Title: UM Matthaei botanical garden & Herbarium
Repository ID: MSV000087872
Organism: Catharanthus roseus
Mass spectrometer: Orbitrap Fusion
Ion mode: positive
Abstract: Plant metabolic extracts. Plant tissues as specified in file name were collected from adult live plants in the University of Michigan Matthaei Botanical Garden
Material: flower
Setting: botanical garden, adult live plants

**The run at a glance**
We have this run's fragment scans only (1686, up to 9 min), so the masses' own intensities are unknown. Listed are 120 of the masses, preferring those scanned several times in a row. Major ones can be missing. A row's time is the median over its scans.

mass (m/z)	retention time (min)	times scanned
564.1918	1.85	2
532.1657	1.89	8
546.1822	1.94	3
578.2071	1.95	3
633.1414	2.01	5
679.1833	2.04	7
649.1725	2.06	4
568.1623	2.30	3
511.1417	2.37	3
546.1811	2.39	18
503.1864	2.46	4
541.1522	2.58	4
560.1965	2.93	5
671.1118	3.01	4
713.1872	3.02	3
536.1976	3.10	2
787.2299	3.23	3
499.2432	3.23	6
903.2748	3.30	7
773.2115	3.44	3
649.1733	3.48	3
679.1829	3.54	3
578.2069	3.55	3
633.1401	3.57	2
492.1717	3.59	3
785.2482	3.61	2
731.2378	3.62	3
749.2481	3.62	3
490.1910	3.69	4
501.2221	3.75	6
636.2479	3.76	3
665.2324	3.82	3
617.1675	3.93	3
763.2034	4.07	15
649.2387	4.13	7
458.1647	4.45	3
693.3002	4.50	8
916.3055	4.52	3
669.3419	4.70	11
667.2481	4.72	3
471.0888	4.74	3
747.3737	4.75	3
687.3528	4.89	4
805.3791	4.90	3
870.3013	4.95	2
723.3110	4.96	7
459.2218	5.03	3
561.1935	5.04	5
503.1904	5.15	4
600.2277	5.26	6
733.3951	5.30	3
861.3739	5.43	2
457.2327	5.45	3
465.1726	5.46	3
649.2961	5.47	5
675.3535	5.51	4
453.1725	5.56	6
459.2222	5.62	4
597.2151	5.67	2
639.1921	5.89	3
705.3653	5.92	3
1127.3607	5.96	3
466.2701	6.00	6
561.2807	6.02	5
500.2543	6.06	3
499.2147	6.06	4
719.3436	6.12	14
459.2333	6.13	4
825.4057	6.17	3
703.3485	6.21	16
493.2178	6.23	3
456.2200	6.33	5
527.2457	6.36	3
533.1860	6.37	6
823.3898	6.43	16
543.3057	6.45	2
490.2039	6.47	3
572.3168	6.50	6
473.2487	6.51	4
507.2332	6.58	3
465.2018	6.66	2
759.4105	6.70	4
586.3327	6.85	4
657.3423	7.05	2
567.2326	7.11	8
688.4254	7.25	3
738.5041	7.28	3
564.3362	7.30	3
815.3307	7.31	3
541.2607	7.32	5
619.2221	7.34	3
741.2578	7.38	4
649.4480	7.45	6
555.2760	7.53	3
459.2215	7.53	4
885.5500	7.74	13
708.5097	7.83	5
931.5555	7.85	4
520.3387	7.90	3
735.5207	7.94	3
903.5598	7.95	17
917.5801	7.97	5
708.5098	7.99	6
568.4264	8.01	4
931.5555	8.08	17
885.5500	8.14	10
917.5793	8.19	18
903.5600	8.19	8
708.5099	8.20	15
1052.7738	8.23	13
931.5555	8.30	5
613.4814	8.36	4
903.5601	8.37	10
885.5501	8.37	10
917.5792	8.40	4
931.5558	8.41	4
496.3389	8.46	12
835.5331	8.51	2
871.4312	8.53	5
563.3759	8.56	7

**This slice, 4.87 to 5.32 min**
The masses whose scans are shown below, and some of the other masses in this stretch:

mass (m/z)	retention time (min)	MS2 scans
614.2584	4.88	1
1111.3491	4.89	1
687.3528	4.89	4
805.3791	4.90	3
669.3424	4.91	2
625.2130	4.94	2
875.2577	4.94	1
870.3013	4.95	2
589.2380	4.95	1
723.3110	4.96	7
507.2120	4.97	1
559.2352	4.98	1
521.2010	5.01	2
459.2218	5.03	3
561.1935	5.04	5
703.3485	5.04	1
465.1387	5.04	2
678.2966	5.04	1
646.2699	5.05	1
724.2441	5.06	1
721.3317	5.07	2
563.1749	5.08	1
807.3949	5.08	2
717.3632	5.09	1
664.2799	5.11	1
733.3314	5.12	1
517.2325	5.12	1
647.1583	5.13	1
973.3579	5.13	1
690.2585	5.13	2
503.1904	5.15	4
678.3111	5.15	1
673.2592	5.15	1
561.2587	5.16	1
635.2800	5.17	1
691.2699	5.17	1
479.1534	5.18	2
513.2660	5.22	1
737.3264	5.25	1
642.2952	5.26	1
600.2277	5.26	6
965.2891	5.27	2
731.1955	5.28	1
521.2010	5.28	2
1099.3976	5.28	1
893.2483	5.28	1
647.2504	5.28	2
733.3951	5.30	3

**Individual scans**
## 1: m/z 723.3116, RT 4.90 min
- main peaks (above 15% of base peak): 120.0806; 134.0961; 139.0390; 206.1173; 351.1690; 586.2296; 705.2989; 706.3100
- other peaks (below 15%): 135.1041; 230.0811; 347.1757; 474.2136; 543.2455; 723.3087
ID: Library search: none. Candidate ion formulas, none certain: C38H47N2O12+, score 0.34. Precursor loses H2O to 705.2989, C6H12O6 to 543.2455. Small ions: 139.0390 C7H7O3+, 134.0961 C9H12N+, 120.0806 C8H10N+.

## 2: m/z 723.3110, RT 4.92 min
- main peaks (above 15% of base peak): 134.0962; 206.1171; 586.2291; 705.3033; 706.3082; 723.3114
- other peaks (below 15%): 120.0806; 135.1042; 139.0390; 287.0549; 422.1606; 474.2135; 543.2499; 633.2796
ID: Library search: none. Candidate ion formulas, none certain: C38H47N2O12+, score 0.19. Precursor loses C6H12O6 to 543.2499. Small ions: 139.0390 C7H7O3+, 134.0962 C9H12N+, 120.0806 C8H10N+.

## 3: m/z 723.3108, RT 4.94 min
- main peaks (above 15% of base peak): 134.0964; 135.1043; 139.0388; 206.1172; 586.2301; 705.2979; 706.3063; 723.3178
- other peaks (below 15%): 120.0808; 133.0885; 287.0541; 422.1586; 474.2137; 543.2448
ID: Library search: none. Candidate ion formulas, none certain: C38H47N2O12+, score 0.10. Precursor loses H2O to 705.2979. Small ions: 134.0964 C9H12N+, 120.0808 C8H10N+.

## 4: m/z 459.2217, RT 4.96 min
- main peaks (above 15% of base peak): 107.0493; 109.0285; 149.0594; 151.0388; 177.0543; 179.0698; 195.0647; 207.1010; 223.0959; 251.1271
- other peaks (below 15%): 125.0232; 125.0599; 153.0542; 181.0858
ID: Composition C22H35O10+; not identified further. Confidence 0.94.
Fragment ions: 107.0493 = C7H7O+; 109.0285 = C6H5O2+; 125.0232 = C6H5O3+; 125.0599 = C7H9O2+; 149.0594 = C9H9O2+; 151.0388 = C8H7O3+; 153.0542 = C8H9O3+; 177.0543 = C10H9O3+; 179.0698 = C10H11O3+; 181.0858 = C10H13O3+; 195.0647 = C10H11O4+; 207.1010 = C12H15O3+; 223.0959 = C12H15O4+; 251.1271 = C14H19O4+

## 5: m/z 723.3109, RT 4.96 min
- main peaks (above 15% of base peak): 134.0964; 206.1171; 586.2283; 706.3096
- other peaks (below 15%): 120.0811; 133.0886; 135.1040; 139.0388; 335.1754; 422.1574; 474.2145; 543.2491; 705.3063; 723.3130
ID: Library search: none. No formula scored well. Precursor loses C6H12O6 to 543.2491. Small ions: 134.0964 C9H12N+, 120.0811 C8H10N+.

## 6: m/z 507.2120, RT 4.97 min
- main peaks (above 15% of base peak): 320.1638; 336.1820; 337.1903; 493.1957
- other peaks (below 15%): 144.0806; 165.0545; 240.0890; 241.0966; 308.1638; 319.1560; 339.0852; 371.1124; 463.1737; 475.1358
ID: Tentative composition C28H31N2O7+. Confidence 0.82.
Fragment ions: 165.0545 = C9H9O3+; 241.0966 = C14H13N2O2+; 308.1638 = C20H22NO2+ (loss of C8H9NO5); 320.1638 = C21H22NO2+ (loss of C7H9NO5); 336.1820 = C18H26NO5+ (loss of C10H5NO2); 337.1903 = C21H25N2O2+ (loss of C7H6O5); 463.1737 = C27H27O7+ (loss of CH4N2); 493.1957 = C27H29N2O7+ (loss of CH2)

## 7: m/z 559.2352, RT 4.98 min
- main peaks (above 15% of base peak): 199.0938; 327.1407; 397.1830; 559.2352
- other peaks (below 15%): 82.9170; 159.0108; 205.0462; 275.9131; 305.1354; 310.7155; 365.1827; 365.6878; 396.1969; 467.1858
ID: Tentative composition C26H39O13+. This scan alone may not settle the call.

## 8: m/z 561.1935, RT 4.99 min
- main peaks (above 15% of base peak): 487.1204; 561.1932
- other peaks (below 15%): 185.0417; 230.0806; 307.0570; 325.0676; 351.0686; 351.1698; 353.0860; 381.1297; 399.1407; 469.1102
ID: Tentative composition C28H33O12+. This scan alone may not settle the call.

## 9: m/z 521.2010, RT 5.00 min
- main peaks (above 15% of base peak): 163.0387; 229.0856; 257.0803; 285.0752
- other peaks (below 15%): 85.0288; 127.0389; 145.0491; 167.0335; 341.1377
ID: C26H33O11+; most likely C26H32O11 as [M+H]+. No structure assigned. Confidence 0.95.
Fragment ions: 85.0288 = C4H5O2+; 163.0387 = C9H7O3+; 167.0335 = C8H7O4+; 229.0856 = C14H13O3+; 257.0803 = C15H13O4+; 285.0752 = C16H13O5+

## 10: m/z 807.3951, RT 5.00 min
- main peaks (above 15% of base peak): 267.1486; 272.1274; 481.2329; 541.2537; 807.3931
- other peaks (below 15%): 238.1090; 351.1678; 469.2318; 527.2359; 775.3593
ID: C46H55N4O9+; most likely C46H54N4O9 as [M+H]+. No structure assigned. Confidence 0.87.
Fragment ions: 267.1486 = C17H19N2O+; 272.1274 = C16H18NO3+; 481.2329 = C27H33N2O6+; 541.2537 = C29H37N2O8+; 807.3931 = precursor

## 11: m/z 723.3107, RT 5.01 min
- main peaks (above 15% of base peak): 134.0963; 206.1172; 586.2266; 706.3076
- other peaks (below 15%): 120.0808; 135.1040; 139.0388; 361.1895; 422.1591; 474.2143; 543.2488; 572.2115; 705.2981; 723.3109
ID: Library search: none. Candidate ion formulas, none certain: C38H47N2O12+, score 0.13. Precursor loses C6H12O6 to 543.2488. Small ions: 134.0963 C9H12N+, 120.0808 C8H10N+.

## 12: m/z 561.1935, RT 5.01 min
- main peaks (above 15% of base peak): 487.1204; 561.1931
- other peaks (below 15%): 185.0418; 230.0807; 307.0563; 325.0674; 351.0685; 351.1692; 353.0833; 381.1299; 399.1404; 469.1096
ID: Tentative composition C28H33O12+. This scan alone may not settle the call.

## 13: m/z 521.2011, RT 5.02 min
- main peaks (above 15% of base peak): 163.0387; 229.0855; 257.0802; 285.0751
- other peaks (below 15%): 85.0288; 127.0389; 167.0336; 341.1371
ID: Composition C26H33O11+; not identified further. Confidence 0.99.
Fragment ions: 85.0288 = C4H5O2+; 163.0387 = C9H7O3+; 167.0336 = C8H7O4+; 229.0855 = C14H13O3+; 257.0802 = C15H13O4+; 285.0751 = C16H13O5+

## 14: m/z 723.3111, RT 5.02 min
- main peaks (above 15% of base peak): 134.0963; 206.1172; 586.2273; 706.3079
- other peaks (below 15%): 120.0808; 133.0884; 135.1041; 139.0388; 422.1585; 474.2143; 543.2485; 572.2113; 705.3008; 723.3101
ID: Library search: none. Candidate ion formulas, none certain: C38H47N2O12+, score 0.17. Precursor loses C6H12O6 to 543.2485. Small ions: 134.0963 C9H12N+, 120.0808 C8H10N+.

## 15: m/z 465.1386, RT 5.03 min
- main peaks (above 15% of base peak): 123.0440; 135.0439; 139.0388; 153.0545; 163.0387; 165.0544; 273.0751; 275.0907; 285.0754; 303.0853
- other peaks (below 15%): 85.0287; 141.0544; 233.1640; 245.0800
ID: C22H25O11+; most likely C22H24O11 as [M+H]+. No structure assigned. Confidence 0.85.
Fragment ions: 85.0287 = C4H5O2+; 123.0440 = C7H7O2+; 135.0439 = C8H7O2+; 139.0388 = C7H7O3+; 141.0544 = C7H9O3+; 153.0545 = C8H9O3+; 163.0387 = C9H7O3+; 165.0544 = C9H9O3+; 245.0800 = C14H13O4+; 273.0751 = C15H13O5+ (loss of C7H12O6); 275.0907 = C15H15O5+ (loss of C7H10O6); 285.0754 = C16H13O5+ (loss of C6H12O6); 303.0853 = C16H15O6+ (loss of C6H10O5)

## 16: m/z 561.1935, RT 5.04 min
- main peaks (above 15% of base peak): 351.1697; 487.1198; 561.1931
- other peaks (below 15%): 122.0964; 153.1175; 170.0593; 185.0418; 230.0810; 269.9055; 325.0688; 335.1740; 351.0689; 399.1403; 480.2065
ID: Tentative composition C26H34NaO12+. This scan alone may not settle the call.

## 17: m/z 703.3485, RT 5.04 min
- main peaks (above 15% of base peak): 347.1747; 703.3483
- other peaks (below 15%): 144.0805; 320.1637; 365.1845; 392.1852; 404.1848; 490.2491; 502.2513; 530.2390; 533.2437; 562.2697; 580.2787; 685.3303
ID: Tentative composition C42H47N4O6+. Confidence 0.51.
Fragment ions: 144.0805 = C10H10N+; 320.1637 = C21H22NO2+; 347.1747 = C22H23N2O2+; 365.1845 = C22H25N2O3+; 392.1852 = C24H26NO4+; 404.1848 = C25H26NO4+; 490.2491 = C32H32N3O2+; 530.2390 = C31H34N2O6+•; 533.2437 = C34H33N2O4+ (loss of C8H14N2O2); 562.2697 = C35H36N3O4+ (loss of C7H11NO2); 580.2787 = C35H38N3O5+ (loss of C7H9NO); 703.3483 = precursor

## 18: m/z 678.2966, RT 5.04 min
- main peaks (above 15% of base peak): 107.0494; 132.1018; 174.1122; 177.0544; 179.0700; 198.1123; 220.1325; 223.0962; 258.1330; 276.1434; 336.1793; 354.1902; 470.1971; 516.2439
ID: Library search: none. Candidate ion formulas, none certain: C30H48NO16+, score 0.89. Under C30H48NO16+: fragment formulas: 516.2439 C24H38NO11+, 354.1902 C18H28NO6+, 336.1793 C18H26NO5+, 276.1434 C12H22NO6+, 258.1330 C12H20NO5+, 223.0962 C12H15O4+, 220.1325 C13H18NO2+, 198.1123 C10H16NO3+, 179.0700 C10H11O3+, 177.0544 C10H9O3+, 174.1122 C8H16NO3+, 107.0494 C7H7O+. Precursor loses C6H10O5 to 516.2439, C12H20O10 to 354.1902.

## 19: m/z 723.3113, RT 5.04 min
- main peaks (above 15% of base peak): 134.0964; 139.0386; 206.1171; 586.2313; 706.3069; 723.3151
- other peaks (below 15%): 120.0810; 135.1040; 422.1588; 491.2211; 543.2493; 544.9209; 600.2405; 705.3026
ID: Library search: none. Candidate ion formulas, none certain: C38H47N2O12+, score 0.17. Small ions: 134.0964 C9H12N+, 120.0810 C8H10N+.

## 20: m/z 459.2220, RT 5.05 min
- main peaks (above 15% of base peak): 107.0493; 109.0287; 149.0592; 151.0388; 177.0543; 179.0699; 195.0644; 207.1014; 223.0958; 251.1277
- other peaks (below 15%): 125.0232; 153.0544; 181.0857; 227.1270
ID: Composition C22H35O10+; not identified further. Confidence 0.94.
Fragment ions: 107.0493 = C7H7O+; 109.0287 = C6H5O2+; 125.0232 = C6H5O3+; 149.0592 = C9H9O2+; 151.0388 = C8H7O3+; 153.0544 = C8H9O3+; 177.0543 = C10H9O3+; 179.0699 = C10H11O3+; 181.0857 = C10H13O3+; 195.0644 = C10H11O4+; 207.1014 = C12H15O3+; 223.0958 = C12H15O4+; 227.1270 = C12H19O4+; 251.1277 = C14H19O4+

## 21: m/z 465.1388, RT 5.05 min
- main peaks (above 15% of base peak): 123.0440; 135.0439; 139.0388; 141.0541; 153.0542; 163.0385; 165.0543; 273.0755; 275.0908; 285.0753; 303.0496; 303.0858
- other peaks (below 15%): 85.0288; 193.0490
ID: Composition C22H25O11+; not identified further. Confidence 1.00.
Fragment ions: 85.0288 = C4H5O2+; 123.0440 = C7H7O2+; 135.0439 = C8H7O2+; 139.0388 = C7H7O3+; 141.0541 = C7H9O3+; 153.0542 = C8H9O3+; 163.0385 = C9H7O3+; 165.0543 = C9H9O3+; 193.0490 = C10H9O4+; 273.0755 = C15H13O5+ (loss of C7H12O6); 275.0908 = C15H15O5+ (loss of C7H10O6); 285.0753 = C16H13O5+ (loss of C6H12O6); 303.0496 = C15H11O7+ (loss of C7H14O4); 303.0858 = C16H15O6+ (loss of C6H10O5)

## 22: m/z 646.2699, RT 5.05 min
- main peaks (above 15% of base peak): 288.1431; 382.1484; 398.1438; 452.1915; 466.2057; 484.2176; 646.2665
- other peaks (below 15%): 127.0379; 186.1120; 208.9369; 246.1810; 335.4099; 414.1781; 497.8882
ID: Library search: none. No formula scored well. Precursor loses C6H10O5 to 484.2176, C6H12O6 to 466.2057.

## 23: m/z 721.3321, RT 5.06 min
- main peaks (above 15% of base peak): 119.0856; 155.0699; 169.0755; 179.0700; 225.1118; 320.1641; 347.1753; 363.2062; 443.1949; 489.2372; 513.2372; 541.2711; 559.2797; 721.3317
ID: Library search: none. No formula scored well. Precursor loses C6H10O5 to 559.2797, C6H12O6 to 541.2711. Small ions: 119.0856 C9H11+.

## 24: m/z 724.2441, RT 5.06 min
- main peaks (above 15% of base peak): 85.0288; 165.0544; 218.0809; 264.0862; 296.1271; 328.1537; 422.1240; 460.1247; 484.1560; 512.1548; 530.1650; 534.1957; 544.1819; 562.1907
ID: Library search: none. Candidate ion formulas, none certain: C33H42NO17+, score 0.85. Top candidate: [M+NH4]+ of C33H38O17. Under C33H42NO17+: assigned ions: 562.1907 C27H32NO12+, 544.1819 C27H30NO11+, 534.1957 C26H32NO11+, 530.1650 C26H28NO11+, 512.1548 C26H26NO10+, 460.1247 C22H22NO10+, 422.1240 C23H20NO7+, 328.1537 C19H22NO4+, 296.1271 C18H18NO3+, 264.0862 C13H14NO5+, 218.0809 C12H12NO3+, 165.0544 C9H9O3+, 85.0288 C4H5O2+. Precursor loses C6H10O5 to 562.1907, C6H12O6 to 544.1819.

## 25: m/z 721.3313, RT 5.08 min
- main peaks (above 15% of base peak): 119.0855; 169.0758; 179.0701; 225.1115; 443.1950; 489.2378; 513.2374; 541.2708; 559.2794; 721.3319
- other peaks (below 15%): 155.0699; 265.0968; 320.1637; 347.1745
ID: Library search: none. No formula scored well. Precursor loses C6H10O5 to 559.2794. Small ions: 119.0855 C9H11+.

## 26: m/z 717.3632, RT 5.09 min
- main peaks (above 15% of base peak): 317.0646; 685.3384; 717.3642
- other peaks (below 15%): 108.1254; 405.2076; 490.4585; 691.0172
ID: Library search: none. Candidate ion formulas, none certain: C42H53O10+, score 0.39. Precursor loses CH4O to 685.3384.

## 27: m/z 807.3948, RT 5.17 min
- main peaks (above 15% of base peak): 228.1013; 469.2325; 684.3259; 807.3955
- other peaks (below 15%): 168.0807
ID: C46H55N4O9+; most likely C46H54N4O9 as [M+H]+. No structure assigned. Confidence 0.94.
Candidates for C46H54N4O9 [M+H]+, with the chance of each: CCC1=CC2CC(C(=O)OC)(c3cc4c(cc3OC)N(C)C3C(O)(C(=O)OC)C(OC(C)=O)C5(CC)C=CCN6CCC43C65)c3[nH]c4ccccc4c3CCN(C1)C2=O, p=27%; CCC12CN3CCc4c5n(c6ccccc46)C(C(=O)OC)(c4cc6c(cc4OC)N(C)C4C(O)(C(=O)OC)C(OC(C)=O)C7(CC)C=CCN8CCC64C87)CC(C53)C1O2, p=9%; not listed, p=64%
Fragment ions: 228.1013 = C14H14NO2+; 469.2325 = C26H33N2O6+; 684.3259 = C39H46N3O8+ (loss of C7H9NO); 807.3955 = precursor

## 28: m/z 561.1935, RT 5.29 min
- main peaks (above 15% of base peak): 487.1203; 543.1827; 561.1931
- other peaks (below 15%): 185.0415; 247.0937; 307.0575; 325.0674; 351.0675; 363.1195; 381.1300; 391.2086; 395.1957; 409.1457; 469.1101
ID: C26H34NaO12+; most likely C26H34O12 as [M+Na]+. No structure assigned. Confidence 0.93.
Fragment ions: 185.0415 = C6H10NaO5+; 247.0937 = C12H16NaO4+; 307.0575 = C16H12NaO5+; 325.0674 = C16H14NaO6+; 351.0675 = C14H16NaO9+; 363.1195 = C20H20NaO5+ (loss of C6H14O7); 381.1300 = C20H22NaO6+ (loss of C6H12O6); 409.1457 = C18H26NaO9+ (loss of C8H8O3); 487.1203 = C22H24NaO11+ (loss of C4H10O); 543.1827 = C26H32NaO11+ (loss of H2O); 561.1931 = precursor

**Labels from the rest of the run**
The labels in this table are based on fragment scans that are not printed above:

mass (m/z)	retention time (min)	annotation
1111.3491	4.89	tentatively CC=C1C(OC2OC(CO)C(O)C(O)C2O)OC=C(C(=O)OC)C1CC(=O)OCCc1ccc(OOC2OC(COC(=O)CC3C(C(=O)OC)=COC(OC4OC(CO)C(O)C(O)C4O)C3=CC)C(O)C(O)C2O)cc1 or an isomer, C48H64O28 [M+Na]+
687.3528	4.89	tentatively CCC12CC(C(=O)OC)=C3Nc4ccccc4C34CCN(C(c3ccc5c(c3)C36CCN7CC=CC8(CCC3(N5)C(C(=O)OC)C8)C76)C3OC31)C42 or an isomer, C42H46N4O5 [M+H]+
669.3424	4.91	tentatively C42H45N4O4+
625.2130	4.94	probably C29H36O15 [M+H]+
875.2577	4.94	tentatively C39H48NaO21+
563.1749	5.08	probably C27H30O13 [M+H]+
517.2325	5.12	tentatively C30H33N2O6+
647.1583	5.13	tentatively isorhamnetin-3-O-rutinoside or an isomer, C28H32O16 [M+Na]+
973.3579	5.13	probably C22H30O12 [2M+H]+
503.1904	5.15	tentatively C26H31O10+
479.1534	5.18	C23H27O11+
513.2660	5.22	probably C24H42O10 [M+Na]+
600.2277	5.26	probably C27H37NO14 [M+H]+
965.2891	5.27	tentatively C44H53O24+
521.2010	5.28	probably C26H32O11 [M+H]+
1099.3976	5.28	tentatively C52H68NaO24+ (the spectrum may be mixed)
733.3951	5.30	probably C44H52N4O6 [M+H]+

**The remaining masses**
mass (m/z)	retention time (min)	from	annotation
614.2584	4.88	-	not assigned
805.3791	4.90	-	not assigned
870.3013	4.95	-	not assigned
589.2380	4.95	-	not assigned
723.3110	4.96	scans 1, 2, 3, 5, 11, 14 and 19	not assigned
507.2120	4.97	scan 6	tentatively C28H31N2O7+
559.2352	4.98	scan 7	tentatively C26H39O13+
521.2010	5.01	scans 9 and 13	probably C26H32O11 [M+H]+
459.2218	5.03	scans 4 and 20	C22H35O10+
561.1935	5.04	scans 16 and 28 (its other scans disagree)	probably C26H34O12 [M+Na]+
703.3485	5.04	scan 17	tentatively C42H47N4O6+
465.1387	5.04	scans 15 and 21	probably C22H24O11 [M+H]+
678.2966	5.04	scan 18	not assigned
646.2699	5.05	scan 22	not assigned
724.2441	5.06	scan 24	not assigned
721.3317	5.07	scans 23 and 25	not assigned
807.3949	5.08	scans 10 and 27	probably C46H54N4O9 [M+H]+
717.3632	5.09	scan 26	not assigned
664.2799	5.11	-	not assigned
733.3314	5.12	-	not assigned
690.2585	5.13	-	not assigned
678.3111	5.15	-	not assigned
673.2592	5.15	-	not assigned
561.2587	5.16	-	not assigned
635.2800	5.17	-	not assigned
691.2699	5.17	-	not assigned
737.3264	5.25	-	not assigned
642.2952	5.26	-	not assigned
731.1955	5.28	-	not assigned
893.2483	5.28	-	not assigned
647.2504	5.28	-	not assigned